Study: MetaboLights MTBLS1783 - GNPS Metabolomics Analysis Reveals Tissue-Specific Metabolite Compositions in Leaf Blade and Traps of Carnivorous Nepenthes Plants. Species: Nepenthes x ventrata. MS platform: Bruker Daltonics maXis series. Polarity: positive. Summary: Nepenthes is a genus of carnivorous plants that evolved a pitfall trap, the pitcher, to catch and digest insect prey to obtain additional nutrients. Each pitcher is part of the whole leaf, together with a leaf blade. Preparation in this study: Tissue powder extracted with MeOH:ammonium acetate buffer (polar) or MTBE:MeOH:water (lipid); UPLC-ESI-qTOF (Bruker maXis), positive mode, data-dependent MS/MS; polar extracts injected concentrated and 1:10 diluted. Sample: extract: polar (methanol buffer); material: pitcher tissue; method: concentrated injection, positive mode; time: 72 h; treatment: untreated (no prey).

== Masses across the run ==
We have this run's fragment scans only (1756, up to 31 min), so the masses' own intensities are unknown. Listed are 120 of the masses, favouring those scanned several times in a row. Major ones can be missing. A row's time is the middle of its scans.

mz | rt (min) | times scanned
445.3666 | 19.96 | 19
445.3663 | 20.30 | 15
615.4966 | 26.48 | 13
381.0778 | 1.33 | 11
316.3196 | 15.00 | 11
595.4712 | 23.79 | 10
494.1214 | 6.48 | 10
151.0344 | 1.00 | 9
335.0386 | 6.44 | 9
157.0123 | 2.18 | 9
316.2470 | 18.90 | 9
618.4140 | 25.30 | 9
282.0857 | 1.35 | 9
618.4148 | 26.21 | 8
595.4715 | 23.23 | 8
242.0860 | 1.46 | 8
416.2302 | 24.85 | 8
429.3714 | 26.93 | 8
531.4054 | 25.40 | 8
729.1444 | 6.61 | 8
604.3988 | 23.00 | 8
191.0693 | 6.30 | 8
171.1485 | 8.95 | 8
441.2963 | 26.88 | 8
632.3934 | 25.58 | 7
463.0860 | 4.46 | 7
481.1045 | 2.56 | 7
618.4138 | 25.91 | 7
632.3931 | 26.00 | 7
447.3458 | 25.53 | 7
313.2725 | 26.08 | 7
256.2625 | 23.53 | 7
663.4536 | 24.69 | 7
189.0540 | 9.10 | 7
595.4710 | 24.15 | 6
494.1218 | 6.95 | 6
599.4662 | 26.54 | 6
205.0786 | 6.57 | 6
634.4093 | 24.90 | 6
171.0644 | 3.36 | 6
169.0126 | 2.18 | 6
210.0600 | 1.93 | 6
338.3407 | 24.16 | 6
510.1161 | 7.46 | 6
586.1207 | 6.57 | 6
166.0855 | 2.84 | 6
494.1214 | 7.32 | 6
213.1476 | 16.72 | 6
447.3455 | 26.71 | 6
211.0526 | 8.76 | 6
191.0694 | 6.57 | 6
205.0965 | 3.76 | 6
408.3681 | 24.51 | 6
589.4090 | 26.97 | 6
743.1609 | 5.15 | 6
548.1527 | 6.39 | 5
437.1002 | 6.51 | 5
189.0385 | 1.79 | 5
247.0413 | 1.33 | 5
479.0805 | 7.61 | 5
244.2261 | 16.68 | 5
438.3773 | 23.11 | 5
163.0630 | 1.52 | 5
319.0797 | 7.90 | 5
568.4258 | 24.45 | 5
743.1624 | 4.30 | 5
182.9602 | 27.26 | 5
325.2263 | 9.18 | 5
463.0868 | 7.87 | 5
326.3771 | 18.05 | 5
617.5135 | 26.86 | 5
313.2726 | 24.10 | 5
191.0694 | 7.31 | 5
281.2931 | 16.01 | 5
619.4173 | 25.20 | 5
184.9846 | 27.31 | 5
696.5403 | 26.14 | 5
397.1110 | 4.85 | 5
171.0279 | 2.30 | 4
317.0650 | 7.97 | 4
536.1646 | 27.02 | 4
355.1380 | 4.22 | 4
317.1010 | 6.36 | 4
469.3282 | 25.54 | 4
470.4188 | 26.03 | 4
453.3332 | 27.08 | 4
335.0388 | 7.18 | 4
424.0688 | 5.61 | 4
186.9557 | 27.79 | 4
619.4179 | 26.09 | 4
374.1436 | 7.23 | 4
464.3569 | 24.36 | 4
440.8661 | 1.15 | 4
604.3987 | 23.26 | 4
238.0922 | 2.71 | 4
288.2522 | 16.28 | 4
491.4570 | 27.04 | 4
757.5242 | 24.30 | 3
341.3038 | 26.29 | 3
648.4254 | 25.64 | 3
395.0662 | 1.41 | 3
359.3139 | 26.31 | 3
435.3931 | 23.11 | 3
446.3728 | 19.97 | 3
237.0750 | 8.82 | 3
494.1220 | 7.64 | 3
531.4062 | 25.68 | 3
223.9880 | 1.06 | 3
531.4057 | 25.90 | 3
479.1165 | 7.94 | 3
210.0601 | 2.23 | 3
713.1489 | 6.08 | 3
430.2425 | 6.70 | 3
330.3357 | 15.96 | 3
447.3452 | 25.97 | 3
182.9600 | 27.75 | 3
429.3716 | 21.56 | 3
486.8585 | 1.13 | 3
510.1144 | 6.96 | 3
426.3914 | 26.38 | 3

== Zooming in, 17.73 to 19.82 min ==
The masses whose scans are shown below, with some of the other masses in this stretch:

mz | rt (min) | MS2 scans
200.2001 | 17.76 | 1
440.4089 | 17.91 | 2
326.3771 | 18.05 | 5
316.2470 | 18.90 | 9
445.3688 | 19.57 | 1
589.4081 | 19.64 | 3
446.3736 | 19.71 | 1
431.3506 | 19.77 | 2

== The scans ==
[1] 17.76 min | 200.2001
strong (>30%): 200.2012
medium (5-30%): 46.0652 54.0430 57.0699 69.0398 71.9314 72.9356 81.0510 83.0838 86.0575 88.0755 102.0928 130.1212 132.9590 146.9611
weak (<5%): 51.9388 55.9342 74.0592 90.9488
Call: Likely formula C12H25NO ([M+H]+, ion C12H26NO+).

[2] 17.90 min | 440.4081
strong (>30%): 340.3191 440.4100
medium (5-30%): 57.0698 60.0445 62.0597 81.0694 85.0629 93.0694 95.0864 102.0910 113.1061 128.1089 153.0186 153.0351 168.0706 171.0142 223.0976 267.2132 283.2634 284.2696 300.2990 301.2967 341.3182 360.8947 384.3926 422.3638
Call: Tentative composition C27H54NO3+.

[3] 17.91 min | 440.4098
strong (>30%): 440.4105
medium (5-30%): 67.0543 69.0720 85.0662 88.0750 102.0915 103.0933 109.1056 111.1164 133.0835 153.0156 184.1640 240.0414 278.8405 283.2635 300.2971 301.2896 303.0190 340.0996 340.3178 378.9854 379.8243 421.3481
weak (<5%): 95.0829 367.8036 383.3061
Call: Tentative composition C27H54NO3+. This scan alone may not settle the call.

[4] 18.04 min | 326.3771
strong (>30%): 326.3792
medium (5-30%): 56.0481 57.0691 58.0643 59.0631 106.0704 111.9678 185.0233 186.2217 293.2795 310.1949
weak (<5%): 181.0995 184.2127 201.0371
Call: Composition C22H48N+; not identified further.

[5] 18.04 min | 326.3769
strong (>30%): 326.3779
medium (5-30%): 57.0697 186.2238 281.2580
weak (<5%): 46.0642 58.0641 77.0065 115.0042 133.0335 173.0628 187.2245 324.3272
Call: Tentative composition C22H48N+.

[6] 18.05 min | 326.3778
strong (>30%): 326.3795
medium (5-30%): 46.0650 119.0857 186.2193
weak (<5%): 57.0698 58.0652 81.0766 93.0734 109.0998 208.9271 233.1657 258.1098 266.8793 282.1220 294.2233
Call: [M]+ of C22H48N; a weak lead is Didecyl-dimethylammonium, CCCCCCCCCC[N+](C)(C)CCCCCCCCCC or something close to it.

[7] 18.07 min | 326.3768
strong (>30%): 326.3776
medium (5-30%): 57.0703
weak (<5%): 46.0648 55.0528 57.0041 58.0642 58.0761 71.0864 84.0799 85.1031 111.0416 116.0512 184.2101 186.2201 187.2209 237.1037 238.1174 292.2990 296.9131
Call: Tentative composition C22H48N+.

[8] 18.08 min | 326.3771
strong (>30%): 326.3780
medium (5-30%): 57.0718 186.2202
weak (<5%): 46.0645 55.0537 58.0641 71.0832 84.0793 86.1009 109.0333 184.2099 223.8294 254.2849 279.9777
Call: Composition C22H48N+; not identified further. This scan alone may not settle the call.

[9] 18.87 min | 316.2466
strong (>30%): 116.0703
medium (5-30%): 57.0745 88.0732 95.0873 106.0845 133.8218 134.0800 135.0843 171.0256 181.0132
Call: Composition C17H34NO4+; not identified further. This scan alone may not settle the call. (p = 0.96).
Annotated peaks:
- 116.0703: C5H10NO2+
- 134.0800: C5H12NO3+

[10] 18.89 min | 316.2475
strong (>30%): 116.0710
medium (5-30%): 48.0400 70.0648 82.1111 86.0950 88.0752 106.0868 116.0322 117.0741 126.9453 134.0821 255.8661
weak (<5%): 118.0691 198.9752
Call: Composition C17H34NO4+; not identified further. This scan alone may not settle the call. (p = 0.91).
Annotated peaks:
- 70.0648: C4H8N+
- 88.0752: C4H10NO+
- 106.0868: C4H12NO2+
- 116.0710: C5H10NO2+

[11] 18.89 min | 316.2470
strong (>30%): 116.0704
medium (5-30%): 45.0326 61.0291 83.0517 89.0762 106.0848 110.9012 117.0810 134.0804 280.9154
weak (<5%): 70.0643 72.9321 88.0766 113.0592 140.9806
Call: Tentative composition C17H34NO4+. This scan alone may not settle the call. (p = 0.87).
Annotated peaks:
- 45.0326: C2H5O+
- 61.0291: C2H5O2+
- 113.0592: C6H9O2+
- 116.0704: C5H10NO2+
- 134.0804: C5H12NO3+

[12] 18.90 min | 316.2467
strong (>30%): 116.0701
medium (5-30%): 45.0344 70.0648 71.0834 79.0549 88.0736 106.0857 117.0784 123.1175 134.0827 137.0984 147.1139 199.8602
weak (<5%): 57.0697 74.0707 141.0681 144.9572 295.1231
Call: Composition C17H34NO4+; not identified further. This scan alone may not settle the call. (p = 0.97).
Annotated peaks:
- 45.0344: C2H5O+
- 70.0648: C4H8N+
- 79.0549: C6H7+
- 106.0857: C4H12NO2+
- 116.0701: C5H10NO2+
- 123.1175: C9H15+

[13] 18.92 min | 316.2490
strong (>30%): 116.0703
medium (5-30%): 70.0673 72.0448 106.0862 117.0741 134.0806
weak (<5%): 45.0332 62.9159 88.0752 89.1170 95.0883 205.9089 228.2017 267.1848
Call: Small ions: 134.0806 C5H12NO3+, 116.0703 C5H10NO2+, 106.0862 C4H12NO2+, 72.0448 C3H6NO+.

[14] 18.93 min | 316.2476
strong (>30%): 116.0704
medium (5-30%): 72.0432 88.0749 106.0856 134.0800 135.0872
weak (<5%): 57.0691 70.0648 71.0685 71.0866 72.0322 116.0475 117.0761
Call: Tentative composition C17H34NO4+. This scan alone may not settle the call. (p = 0.86).
Annotated peaks:
- 88.0749: C4H10NO+
- 106.0856: C4H12NO2+
- 116.0704: C5H10NO2+

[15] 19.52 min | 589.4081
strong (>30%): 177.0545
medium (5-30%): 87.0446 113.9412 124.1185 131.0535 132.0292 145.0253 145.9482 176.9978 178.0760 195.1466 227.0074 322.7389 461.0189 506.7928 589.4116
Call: Tentative composition C35H57O7+. This scan alone may not settle the call. (p = 0.79).
Annotated peaks:
- 87.0446: C4H7O2+
- 177.0545: C10H9O3+
- 589.4116: precursor
Possible structures for C35H56O7 [M+H]+ (probability):
- 0.29 COc1cc(C=CC(=O)OCC2COC(=O)CCCCCCCCCCCCCCCCCCCCCO2)ccc1O
- 0.71 other

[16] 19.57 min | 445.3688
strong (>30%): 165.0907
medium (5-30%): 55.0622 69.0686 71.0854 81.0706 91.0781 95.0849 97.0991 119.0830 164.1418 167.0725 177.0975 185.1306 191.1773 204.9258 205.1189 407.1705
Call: Small ions: 95.0849 C7H11+, 71.0854 C5H11+.

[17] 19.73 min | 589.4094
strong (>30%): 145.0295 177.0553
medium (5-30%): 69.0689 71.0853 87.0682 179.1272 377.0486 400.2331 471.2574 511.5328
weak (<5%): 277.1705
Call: Tentative composition C35H57O7+. This scan alone may not settle the call. (p = 0.78).
Annotated peaks:
- 69.0689: C5H9+
- 71.0853: C5H11+
- 177.0553: C10H9O3+
- 179.1272: C8H19O4+
Possible structures for C35H56O7 [M+H]+ (probability):
- 0.29 COc1cc(C=CC(=O)OCC2COC(=O)CCCCCCCCCCCCCCCCCCCCCO2)ccc1O
- 0.71 other

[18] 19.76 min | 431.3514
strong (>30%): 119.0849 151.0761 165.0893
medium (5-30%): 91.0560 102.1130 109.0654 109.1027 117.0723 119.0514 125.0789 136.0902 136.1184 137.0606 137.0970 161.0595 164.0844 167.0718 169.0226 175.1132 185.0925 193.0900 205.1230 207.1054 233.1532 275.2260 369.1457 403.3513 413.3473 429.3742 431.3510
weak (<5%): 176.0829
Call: Tentative composition C28H47O3+. This scan alone may not settle the call.

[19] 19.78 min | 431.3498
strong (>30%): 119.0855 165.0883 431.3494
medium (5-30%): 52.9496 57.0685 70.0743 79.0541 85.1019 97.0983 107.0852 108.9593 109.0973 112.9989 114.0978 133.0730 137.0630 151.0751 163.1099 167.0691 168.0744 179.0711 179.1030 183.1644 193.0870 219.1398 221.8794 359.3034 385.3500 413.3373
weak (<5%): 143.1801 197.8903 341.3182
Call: Composition C28H47O3+; not identified further. (p = 0.93).
Annotated peaks:
- 79.0541: C6H7+
- 85.1019: C6H13+
- 107.0852: C8H11+
- 119.0855: C9H11+
- 143.1801: C10H23+
- 151.0751: C9H11O2+
- 167.0691: C9H11O3+
- 431.3494: precursor

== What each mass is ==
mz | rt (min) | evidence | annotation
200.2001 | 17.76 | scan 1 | probably C12H25NO [M+H]+
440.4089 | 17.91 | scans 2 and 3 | tentatively C27H54NO3+
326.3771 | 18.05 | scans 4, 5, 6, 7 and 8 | tentatively Didecyl-dimethylammonium or an isomer, C22H48N [M]+, usually a lab contaminant
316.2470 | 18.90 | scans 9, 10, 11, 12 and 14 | probably C17H34NO4+
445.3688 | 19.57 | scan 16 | unlabelled
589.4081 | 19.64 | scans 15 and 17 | tentatively C35H57O7+
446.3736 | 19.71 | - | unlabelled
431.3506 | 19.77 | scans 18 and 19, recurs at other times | tentatively C28H47O3+ (perhaps background, or a peak's tail)